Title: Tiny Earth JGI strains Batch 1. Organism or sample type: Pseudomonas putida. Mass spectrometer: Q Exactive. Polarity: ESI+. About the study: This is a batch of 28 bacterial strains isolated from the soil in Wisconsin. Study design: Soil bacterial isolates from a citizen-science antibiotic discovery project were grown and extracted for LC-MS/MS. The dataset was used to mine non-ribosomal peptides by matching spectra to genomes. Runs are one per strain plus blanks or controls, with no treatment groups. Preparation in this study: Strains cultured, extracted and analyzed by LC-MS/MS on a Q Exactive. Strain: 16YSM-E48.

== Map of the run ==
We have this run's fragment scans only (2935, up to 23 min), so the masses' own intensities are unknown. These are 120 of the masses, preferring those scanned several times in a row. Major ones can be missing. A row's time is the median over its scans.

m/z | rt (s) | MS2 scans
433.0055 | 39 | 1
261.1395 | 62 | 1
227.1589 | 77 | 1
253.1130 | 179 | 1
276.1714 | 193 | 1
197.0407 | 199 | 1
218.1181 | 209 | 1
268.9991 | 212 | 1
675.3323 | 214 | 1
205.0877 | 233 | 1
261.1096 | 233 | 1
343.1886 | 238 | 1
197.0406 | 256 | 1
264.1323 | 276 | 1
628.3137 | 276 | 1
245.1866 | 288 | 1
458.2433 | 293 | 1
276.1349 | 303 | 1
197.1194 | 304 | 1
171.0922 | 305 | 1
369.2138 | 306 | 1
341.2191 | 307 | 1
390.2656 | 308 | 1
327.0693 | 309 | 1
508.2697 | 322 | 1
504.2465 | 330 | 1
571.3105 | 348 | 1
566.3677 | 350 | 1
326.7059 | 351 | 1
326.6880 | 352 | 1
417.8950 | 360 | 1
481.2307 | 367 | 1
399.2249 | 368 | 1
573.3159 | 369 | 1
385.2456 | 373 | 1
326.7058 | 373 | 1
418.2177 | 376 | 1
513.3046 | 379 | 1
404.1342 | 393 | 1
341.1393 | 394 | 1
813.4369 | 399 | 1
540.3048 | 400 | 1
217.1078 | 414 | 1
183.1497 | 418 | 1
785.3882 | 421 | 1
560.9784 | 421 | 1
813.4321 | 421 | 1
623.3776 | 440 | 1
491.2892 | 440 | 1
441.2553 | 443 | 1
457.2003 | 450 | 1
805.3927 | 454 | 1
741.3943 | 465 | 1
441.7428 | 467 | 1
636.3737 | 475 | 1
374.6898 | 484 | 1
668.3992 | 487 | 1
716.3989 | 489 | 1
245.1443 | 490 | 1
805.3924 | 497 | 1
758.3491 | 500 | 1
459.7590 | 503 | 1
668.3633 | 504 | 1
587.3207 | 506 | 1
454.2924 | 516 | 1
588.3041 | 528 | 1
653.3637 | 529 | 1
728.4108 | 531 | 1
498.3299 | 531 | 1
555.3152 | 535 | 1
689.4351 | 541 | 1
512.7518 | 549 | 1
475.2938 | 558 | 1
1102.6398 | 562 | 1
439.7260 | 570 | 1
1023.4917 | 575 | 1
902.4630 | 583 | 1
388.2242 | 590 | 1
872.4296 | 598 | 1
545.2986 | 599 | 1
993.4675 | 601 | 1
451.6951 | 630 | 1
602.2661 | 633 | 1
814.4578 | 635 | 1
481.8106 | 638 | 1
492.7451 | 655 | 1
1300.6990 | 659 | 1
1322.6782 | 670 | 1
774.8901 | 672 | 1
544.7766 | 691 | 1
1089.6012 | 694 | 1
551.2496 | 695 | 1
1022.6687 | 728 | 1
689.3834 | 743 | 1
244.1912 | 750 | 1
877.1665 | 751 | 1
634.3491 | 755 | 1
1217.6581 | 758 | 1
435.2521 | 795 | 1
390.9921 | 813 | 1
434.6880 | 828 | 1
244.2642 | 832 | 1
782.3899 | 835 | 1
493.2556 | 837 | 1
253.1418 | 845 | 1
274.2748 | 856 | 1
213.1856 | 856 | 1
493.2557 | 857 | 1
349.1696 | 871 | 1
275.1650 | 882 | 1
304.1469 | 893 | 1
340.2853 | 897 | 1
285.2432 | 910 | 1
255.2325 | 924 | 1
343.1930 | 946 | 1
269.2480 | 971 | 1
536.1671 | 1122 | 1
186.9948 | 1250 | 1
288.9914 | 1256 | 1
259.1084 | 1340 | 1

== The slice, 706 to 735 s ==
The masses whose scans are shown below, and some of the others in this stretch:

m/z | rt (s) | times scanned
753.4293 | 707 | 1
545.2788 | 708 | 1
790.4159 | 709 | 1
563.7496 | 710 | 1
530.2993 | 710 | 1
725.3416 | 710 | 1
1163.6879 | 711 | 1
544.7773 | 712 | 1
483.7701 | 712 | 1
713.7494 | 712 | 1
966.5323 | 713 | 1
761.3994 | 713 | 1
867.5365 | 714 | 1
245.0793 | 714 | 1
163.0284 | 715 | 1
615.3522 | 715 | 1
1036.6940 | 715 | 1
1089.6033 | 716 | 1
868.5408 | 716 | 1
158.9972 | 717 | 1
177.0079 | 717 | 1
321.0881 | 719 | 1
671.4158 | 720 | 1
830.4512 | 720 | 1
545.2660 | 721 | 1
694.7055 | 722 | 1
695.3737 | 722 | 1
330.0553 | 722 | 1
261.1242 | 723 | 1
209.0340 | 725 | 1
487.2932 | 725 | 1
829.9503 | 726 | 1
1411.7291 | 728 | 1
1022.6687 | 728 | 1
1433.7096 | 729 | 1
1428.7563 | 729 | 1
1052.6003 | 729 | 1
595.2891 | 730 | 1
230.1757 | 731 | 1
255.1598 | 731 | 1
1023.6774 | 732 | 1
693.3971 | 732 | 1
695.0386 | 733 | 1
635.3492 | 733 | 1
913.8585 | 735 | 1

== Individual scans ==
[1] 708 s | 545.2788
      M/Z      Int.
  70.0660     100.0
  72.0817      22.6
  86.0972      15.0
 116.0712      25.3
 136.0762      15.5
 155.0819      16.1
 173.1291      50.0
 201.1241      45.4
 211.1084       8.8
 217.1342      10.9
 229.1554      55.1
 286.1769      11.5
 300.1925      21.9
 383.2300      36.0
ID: By mass alone: 173.1291 C8H17N2O2+, 155.0819 C7H11N2O2+, 136.0762 C8H10NO+, 116.0712 C5H10NO2+, 86.0972 C5H12N+. Often a marker: 136.0762 (tyrosine immonium), 86.0972 (leucine or isoleucine immonium); isomers are possible.

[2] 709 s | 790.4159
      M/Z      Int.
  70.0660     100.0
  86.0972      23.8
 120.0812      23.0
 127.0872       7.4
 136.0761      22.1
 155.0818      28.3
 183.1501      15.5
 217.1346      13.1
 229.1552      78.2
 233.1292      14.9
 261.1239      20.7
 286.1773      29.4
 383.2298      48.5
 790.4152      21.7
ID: [M+H]+ of C41H55N7O9; a weak lead is CCC(C)C(NC(=O)C1CCCN1C(=O)CNC(=O)C1CCCN1C(=O)C(Cc1ccccc1)NC(=O)C1CCCN1C(=O)C(N)Cc1ccc(O)cc1)C(=O)O or something close to it. Confidence 0.69.
Peak formulas, by exact mass:
70.0660 = C4H8N+
86.0972 = C5H12N+
120.0812 = C8H10N+
127.0872 = C6H11N2O+
136.0761 = C8H10NO+
155.0818 = C7H11N2O2+
183.1501 = C10H19N2O+
217.1346 = C13H17N2O+
229.1552 = C11H21N2O3+
233.1292 = C13H17N2O2+
261.1239 = C14H17N2O3+
286.1773 = C13H24N3O4+
790.4152 = precursor

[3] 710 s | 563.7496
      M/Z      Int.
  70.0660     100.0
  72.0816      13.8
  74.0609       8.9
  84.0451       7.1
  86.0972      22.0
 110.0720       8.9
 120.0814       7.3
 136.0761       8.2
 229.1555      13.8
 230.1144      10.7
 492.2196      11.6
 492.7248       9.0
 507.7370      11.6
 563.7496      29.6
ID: By mass alone: 136.0761 C8H10NO+, 120.0814 C8H10N+, 110.0720 C5H8N3+, 86.0972 C5H12N+, 84.0451 C4H6NO+. Often a marker: 86.0972 (leucine or isoleucine immonium); isomers are possible.

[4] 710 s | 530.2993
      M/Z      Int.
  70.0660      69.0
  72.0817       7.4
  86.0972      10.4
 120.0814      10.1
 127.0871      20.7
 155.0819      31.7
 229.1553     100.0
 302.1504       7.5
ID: C27H40N5O6+; most likely C27H39N5O6 as [M+H]+. No structure assigned. Confidence 0.98. Likely class: Polypeptides.
Peak formulas, by exact mass:
70.0660 = C4H8N+
72.0817 = C4H10N+
86.0972 = C5H12N+
120.0814 = C8H10N+
127.0871 = C6H11N2O+
155.0819 = C7H11N2O2+
229.1553 = C11H21N2O3+
302.1504 = C16H20N3O3+
Ranked candidates for C27H39N5O6 [M+H]+:
49% CCC(C)C(NC(=O)C1CCCN1C(=O)C(Cc1ccccc1)NC(=O)C1CCCN1C(=O)CN)C(=O)O
21% CC(C)CC(NC(=O)C1CCCN1C(=O)C(Cc1ccccc1)NC(=O)C1CCCN1C(=O)CN)C(=O)O
30% other

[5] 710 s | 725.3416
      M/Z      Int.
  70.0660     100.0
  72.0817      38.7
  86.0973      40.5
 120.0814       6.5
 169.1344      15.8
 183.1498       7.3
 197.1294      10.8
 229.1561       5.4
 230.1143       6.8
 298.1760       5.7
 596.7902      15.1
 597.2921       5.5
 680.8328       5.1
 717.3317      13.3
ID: By mass alone: 169.1344 C9H17N2O+, 120.0814 C8H10N+.

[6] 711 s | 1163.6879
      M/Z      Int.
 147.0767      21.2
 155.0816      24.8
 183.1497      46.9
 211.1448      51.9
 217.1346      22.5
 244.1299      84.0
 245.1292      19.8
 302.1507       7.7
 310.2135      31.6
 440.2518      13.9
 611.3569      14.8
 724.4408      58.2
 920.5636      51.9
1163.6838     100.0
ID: By mass alone: 155.0816 C7H11N2O2+, 147.0767 C5H11N2O3+.

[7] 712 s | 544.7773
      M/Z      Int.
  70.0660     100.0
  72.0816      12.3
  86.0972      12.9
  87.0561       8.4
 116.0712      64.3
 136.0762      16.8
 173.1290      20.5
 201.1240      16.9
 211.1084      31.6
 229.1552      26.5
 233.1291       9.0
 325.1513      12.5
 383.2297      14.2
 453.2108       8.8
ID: By mass alone: 173.1290 C8H17N2O2+, 136.0762 C8H10NO+, 116.0712 C5H10NO2+, 87.0561 C3H7N2O+, 86.0972 C5H12N+. Often a marker: 136.0762 (tyrosine immonium); isomers are possible.

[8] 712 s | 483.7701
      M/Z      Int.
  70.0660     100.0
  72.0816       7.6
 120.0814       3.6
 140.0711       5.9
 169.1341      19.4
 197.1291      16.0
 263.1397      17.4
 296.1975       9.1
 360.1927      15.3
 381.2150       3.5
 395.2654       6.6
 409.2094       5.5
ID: By mass alone: 169.1341 C9H17N2O+, 140.0711 C7H10NO2+.

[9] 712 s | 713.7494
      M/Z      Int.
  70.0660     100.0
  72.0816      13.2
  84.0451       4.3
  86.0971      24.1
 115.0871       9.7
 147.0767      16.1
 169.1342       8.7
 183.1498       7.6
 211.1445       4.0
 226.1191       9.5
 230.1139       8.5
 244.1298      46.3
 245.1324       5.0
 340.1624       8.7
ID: By mass alone: 169.1342 C9H17N2O+, 147.0767 C5H11N2O3+, 115.0871 C5H11N2O+, 86.0971 C5H12N+. Often a marker: 86.0971 (leucine or isoleucine immonium); isomers are possible.

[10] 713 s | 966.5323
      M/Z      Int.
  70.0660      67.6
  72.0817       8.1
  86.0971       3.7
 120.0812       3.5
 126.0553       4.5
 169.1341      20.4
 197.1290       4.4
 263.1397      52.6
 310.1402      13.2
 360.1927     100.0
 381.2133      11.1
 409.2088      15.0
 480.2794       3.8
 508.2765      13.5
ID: C48H72N9O12+; most likely C48H71N9O12 as [M+H]+. No structure assigned. Confidence 0.75.
Peak formulas, by exact mass:
70.0660 = C4H8N+
72.0817 = C4H10N+
126.0553 = C6H8NO2+
169.1341 = C9H17N2O+
197.1290 = C10H17N2O2+
263.1397 = C14H19N2O3+
310.1402 = C14H20N3O5+
360.1927 = C19H26N3O4+
381.2133 = C17H33O9+

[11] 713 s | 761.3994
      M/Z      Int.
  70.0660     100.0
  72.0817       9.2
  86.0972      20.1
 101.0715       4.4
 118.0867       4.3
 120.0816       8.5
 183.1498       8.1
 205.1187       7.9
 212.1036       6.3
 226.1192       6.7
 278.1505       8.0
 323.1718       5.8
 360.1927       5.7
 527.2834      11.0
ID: By mass alone: 120.0816 C8H10N+, 86.0972 C5H12N+. Often a marker: 86.0972 (leucine or isoleucine immonium); isomers are possible.

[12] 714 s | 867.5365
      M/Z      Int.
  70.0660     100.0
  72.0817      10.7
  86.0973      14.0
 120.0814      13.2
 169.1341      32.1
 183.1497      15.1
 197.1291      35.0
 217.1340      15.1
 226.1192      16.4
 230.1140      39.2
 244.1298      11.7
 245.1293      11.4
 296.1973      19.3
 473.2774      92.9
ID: C45H71N8O9+; most likely C45H70N8O9 as [M+H]+. No structure assigned. Confidence 0.83. Likely class: Polypeptides.
Peak formulas, by exact mass:
70.0660 = C4H8N+
72.0817 = C4H10N+
86.0973 = C5H12N+
120.0814 = C8H10N+
169.1341 = C9H17N2O+
183.1497 = C10H19N2O+
197.1291 = C10H17N2O2+
217.1340 = C13H17N2O+
226.1192 = C10H16N3O3+
230.1140 = C9H16N3O4+
244.1298 = C10H18N3O4+
245.1293 = C14H17N2O2+
296.1973 = C15H26N3O3+

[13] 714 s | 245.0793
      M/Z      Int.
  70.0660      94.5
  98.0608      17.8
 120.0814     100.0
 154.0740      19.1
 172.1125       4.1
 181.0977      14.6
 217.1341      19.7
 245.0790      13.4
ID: By mass alone: 98.0608 C5H8NO+.

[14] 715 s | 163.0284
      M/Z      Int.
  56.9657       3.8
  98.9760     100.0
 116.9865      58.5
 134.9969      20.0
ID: Reads as inorganic or metal-containing ion. Confidence 0.80.

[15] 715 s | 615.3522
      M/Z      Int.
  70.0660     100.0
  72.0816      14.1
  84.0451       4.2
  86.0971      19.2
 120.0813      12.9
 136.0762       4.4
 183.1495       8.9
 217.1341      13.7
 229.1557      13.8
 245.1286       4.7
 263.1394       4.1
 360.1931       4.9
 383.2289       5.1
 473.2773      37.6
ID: Tentative composition C31H47N6O7+. Confidence 0.59.
Peak formulas, by exact mass:
70.0660 = C4H8N+
72.0816 = C4H10N+
84.0451 = C4H6NO+
86.0971 = C5H12N+
120.0813 = C8H10N+
136.0762 = C8H10NO+
183.1495 = C10H19N2O+
217.1341 = C13H17N2O+
229.1557 = C11H21N2O3+
245.1286 = C14H17N2O2+
263.1394 = C14H19N2O3+
360.1931 = C19H26N3O4+
473.2773 = C25H37N4O5+ loss of C6H10N2O2

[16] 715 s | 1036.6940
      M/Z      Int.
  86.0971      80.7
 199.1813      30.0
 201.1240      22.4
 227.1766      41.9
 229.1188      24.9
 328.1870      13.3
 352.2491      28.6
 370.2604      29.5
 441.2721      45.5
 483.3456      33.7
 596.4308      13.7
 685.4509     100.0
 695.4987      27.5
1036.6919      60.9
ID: [M+H]+ of C53H93N7O13; a weak lead is CCC(C)CCCCCCCC1CC(=O)NC(CCC(=O)OC)C(=O)NC(CC(C)C)C(=O)NC(CC(C)C)C(=O)NC(C(C)C)C(=O)NC(CC(=O)O)C(=O)NC(CC(C)C)C(=O)NC(CC(C)C)C(=O)O1 or something close to it. Confidence 0.51. Likely class: Peptidomimetics. A better scan would help confirm this.
Peak formulas, by exact mass:
86.0971 = C5H12N+
199.1813 = C11H23N2O+
201.1240 = C9H17N2O3+
227.1766 = C12H23N2O2+
229.1188 = C10H17N2O4+
352.2491 = C20H34NO4+
1036.6919 = precursor

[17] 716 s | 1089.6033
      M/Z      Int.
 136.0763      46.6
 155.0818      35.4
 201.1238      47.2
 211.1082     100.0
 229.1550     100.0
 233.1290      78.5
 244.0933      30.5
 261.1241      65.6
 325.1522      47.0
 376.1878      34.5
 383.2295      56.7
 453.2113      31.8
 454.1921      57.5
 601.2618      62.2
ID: [M+H]+ of C55H80N10O13; a weak lead is CCC(C)C(NC(=O)C1CCCN1C(=O)CNC(=O)C1CCCN1C(=O)C(Cc1ccccc1)NC(=O)C1CCCN1C(=O)C(Cc1ccc(O)cc1)NC(=O)C(NC(=O)C(CC(C)C)NC(=O)C(N)CO)C(C)C)C(=O)O or something close to it. Confidence 0.51.
Peak formulas, by exact mass:
136.0763 = C8H10NO+
155.0818 = C7H11N2O2+
201.1238 = C9H17N2O3+
211.1082 = C10H15N2O3+
229.1550 = C11H21N2O3+
233.1290 = C13H17N2O2+
244.0933 = C9H14N3O5+
261.1241 = C14H17N2O3+
376.1878 = C19H26N3O5+

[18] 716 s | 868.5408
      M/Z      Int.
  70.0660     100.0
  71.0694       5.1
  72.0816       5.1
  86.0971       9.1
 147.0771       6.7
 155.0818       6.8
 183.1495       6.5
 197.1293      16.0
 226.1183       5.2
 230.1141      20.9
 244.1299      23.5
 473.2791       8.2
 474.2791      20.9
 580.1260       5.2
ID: C45H71N8O9+; most likely C45H70N8O9 as [M+H]+. No structure assigned. The selected precursor is its M+1 isotope peak. Confidence 0.77.

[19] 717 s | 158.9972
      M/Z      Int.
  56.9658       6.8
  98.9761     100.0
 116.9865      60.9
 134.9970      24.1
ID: Reads as inorganic or metal-containing ion. Confidence 0.80.

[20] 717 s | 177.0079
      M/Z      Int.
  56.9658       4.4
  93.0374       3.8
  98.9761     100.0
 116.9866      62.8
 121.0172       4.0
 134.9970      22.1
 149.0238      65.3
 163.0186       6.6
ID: Probably not a sample metabolite as such: calcium adduct ion, CaC4H9O5+. Confidence 0.91.

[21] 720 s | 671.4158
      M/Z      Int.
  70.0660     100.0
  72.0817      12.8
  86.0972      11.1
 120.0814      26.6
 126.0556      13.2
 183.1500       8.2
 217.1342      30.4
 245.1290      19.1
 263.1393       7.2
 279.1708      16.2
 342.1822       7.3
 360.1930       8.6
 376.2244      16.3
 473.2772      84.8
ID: [M+H]+ of C35H54N6O7; a weak lead is CC(C)CC(NC(=O)C(Cc1ccccc1)NC(=O)C1CCCN1C(=O)C1CCCN1C(=O)C(NC(=O)C(N)C(C)C)C(C)C)C(=O)O or something close to it. Confidence 0.60. Likely class: Polypeptides.
Peak formulas, by exact mass:
70.0660 = C4H8N+
72.0817 = C4H10N+
86.0972 = C5H12N+
120.0814 = C8H10N+
126.0556 = C6H8NO2+
183.1500 = C10H19N2O+
217.1342 = C13H17N2O+
245.1290 = C14H17N2O2+
263.1393 = C14H19N2O3+
279.1708 = C15H23N2O3+
342.1822 = C19H24N3O3+
360.1930 = C19H26N3O4+
376.2244 = C20H30N3O4+
473.2772 = C25H37N4O5+ loss of C10H18N2O2

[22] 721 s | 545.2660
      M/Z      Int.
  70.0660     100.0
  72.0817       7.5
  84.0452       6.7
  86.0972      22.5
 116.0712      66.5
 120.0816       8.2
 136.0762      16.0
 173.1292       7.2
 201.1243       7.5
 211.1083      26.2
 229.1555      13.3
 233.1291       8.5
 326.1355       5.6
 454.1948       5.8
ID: By mass alone: 173.1292 C8H17N2O2+, 136.0762 C8H10NO+, 120.0816 C8H10N+, 116.0712 C5H10NO2+, 86.0972 C5H12N+. Often a marker: 136.0762 (tyrosine immonium), 86.0972 (leucine or isoleucine immonium); isomers are possible.

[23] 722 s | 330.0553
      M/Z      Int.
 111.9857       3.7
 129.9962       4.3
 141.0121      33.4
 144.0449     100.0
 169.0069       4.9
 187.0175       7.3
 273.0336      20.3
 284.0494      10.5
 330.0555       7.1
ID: Likely Indolokine A3, O=C(O)CNC(=O)c1csc(C(=O)c2c[nH]c3ccccc23)n1 (C15H11N3O4S, [M+H]+). Confidence 0.79. Likely class: Carboxylic acids and derivatives.
Peak formulas, by exact mass:
129.9962 = C4H4NO2S+
141.0121 = C5H5N2OS+ loss of C10H7NO3
144.0449 = C9H6NO+ (*C(=O)c1c[nH]c2ccccc12)
169.0069 = C6H5N2O2S+ loss of C9H7NO2
187.0175 = C6H7N2O3S+ (*c1nc(C(=O)NCC(=O)O)cs1)
273.0336 = C13H9N2O3S+ loss of C2H3NO
284.0494 = C14H10N3O2S+ loss of CH2O2
330.0555 = precursor
Ranked candidates for C15H11N3O4S [M+H]+:
79% Indolokine A3, O=C(O)CNC(=O)c1csc(C(=O)c2c[nH]c3ccccc23)n1
21% other

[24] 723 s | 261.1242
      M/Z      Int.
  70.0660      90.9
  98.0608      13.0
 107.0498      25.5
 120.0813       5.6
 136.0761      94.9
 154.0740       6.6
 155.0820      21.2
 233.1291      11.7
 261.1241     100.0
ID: Neutral formula C14H16N2O3 ([M+H]+); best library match cyclo(tyrosyl-prolyl), SMILES OC1=NC(Cc2ccc(O)cc2)C(=O)N2CCCC12. Compound class: Organic acids and derivatives > Carboxylic acids and derivatives.
Peak formulas, by exact mass:
70.0660 = C4H8N+ pyrrolinium (proline/pyrrolidine immonium)
98.0608 = C5H8NO+ loss of C9H9NO2
107.0498 = C7H7O+ hydroxybenzyl
136.0761 = C8H10NO+ tyrosine immonium
155.0820 = C7H11N2O2+ (*C1N=C(O)C2CCCN2C1=O)
233.1291 = C13H17N2O2+ loss of CO
261.1241 = precursor

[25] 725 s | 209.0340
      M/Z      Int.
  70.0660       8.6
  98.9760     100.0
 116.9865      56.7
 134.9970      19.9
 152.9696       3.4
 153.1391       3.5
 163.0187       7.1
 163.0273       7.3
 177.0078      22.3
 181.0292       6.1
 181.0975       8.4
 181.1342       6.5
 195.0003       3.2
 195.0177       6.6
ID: Probably not a sample metabolite as such: calcium adduct ion, CaC5H13O6+. Confidence 0.86.

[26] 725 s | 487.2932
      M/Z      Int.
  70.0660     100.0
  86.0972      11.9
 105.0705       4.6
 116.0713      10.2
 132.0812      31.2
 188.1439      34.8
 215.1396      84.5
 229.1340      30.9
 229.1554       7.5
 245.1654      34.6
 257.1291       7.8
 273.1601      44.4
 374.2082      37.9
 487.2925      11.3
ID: C26H39N4O5+; most likely C26H38N4O5 as [M+H]+. No structure assigned. A better scan would help confirm this. Confidence 0.73.
Peak formulas, by exact mass:
70.0660 = C4H8N+
86.0972 = C5H12N+
105.0705 = C8H9+
116.0713 = C5H10NO2+
132.0812 = C9H10N+
188.1439 = C13H18N+
215.1396 = C10H19N2O3+
229.1340 = C14H17N2O+
229.1554 = C11H21N2O3+
245.1654 = C15H21N2O+
257.1291 = C15H17N2O2+
273.1601 = C16H21N2O2+
374.2082 = C20H28N3O4+ loss of C6H11NO
487.2925 = precursor

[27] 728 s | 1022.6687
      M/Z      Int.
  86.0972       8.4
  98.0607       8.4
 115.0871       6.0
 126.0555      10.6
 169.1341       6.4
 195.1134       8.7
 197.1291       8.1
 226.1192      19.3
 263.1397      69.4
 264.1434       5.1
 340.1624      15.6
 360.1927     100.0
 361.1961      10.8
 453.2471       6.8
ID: By mass alone: 169.1341 C9H17N2O+, 126.0555 C6H8NO2+, 115.0871 C5H11N2O+, 98.0607 C5H8NO+, 86.0972 C5H12N+.

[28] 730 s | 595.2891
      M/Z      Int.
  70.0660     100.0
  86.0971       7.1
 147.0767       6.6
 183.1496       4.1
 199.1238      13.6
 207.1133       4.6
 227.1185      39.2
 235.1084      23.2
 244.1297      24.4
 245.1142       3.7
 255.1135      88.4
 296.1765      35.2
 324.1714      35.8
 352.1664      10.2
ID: By mass alone: 147.0767 C5H11N2O3+, 86.0971 C5H12N+.

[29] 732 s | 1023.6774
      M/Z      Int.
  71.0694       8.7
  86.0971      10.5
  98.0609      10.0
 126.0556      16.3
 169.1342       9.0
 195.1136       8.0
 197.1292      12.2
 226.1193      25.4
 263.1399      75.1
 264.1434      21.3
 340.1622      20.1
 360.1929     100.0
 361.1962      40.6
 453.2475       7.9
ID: By mass alone: 169.1342 C9H17N2O+, 126.0556 C6H8NO2+, 98.0609 C5H8NO+, 86.0971 C5H12N+.

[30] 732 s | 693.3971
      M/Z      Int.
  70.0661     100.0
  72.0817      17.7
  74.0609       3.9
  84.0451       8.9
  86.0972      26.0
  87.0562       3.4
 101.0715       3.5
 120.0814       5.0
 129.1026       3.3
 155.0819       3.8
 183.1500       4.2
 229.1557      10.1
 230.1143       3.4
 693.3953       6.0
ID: C35H54N6NaO7+; most likely C35H54N6O7 as [M+Na]+. No structure assigned. Confidence 0.81. Likely class: Polypeptides. Another ion of the same compound would help confirm this.
Peak formulas, by exact mass:
70.0661 = C4H8N+
72.0817 = C4H10N+
84.0451 = C4H6NO+
86.0972 = C5H12N+
120.0814 = C8H10N+
183.1500 = C10H19N2O+
229.1557 = C11H21N2O3+
693.3953 = precursor

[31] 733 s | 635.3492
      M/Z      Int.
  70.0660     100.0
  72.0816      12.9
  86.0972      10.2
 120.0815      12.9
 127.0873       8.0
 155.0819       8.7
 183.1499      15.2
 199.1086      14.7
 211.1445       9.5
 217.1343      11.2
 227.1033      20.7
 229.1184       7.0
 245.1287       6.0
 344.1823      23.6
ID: By mass alone: 155.0819 C7H11N2O2+, 127.0873 C6H11N2O+, 120.0815 C8H10N+, 86.0972 C5H12N+.

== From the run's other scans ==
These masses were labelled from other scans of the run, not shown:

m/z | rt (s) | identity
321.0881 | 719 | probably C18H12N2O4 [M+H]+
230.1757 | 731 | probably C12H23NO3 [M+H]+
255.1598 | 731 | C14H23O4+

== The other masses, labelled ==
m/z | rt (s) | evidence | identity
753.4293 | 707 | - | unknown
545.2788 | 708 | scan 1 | unknown
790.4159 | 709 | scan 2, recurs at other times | tentatively CCC(C)C(NC(=O)C1CCCN1C(=O)CNC(=O)C1CCCN1C(=O)C(Cc1ccccc1)NC(=O)C1CCCN1C(=O)C(N)Cc1ccc(O)cc1)C(=O)O or an isomer, C41H55N7O9 [M+H]+ (perhaps background, or a peak's tail)
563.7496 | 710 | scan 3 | unknown
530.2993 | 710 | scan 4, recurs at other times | probably C27H39N5O6 [M+H]+ (perhaps background, or a peak's tail)
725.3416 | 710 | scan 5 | unknown
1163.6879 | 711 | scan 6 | unknown
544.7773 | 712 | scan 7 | unknown
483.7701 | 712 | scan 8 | unknown
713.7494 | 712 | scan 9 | unknown
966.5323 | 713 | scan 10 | probably C48H71N9O12 [M+H]+
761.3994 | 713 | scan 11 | unknown
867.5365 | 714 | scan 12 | probably C45H70N8O9 [M+H]+
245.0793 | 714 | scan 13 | unknown
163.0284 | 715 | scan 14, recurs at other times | probably an inorganic or metal-containing ion (perhaps background, or a peak's tail)
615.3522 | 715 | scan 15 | tentatively C31H47N6O7+
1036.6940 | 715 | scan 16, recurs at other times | tentatively CCC(C)CCCCCCCC1CC(=O)NC(CCC(=O)OC)C(=O)NC(CC(C)C)C(=O)NC(CC(C)C)C(=O)NC(C(C)C)C(=O)NC(CC(=O)O)C(=O)NC(CC(C)C)C(=O)NC(CC(C)C)C(=O)O1 or an isomer, C53H93N7O13 [M+H]+ (perhaps background, or a peak's tail)
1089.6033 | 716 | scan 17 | tentatively CCC(C)C(NC(=O)C1CCCN1C(=O)CNC(=O)C1CCCN1C(=O)C(Cc1ccccc1)NC(=O)C1CCCN1C(=O)C(Cc1ccc(O)cc1)NC(=O)C(NC(=O)C(CC(C)C)NC(=O)C(N)CO)C(C)C)C(=O)O or an isomer, C55H80N10O13 [M+H]+
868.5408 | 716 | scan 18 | perhaps an isotope peak of C45H71N8O9+
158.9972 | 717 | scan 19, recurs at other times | probably an inorganic or metal-containing ion (perhaps background, or a peak's tail)
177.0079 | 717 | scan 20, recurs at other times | probably a calcium adduct ion (perhaps background, or a peak's tail)
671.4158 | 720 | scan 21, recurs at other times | tentatively CC(C)CC(NC(=O)C(Cc1ccccc1)NC(=O)C1CCCN1C(=O)C1CCCN1C(=O)C(NC(=O)C(N)C(C)C)C(C)C)C(=O)O or an isomer, C35H54N6O7 [M+H]+ (perhaps background, or a peak's tail)
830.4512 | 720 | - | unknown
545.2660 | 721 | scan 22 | unknown
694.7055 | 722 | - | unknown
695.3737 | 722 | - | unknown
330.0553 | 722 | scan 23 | likely Indolokine A3, C15H11N3O4S [M+H]+
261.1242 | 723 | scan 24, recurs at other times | putatively cyclo(tyrosyl-prolyl), C14H16N2O3 [M+H]+ (perhaps background, or a peak's tail)
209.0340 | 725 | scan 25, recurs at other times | probably a calcium adduct ion (perhaps background, or a peak's tail)
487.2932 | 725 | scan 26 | probably C26H38N4O5 [M+H]+
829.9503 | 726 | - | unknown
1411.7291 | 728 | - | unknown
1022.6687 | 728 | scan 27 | unknown
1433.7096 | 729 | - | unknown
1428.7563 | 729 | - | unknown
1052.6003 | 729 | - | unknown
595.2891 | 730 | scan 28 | unknown
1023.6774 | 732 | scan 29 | unknown
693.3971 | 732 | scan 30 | probably C35H54N6O7 [M+Na]+
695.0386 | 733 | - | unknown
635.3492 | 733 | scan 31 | unknown
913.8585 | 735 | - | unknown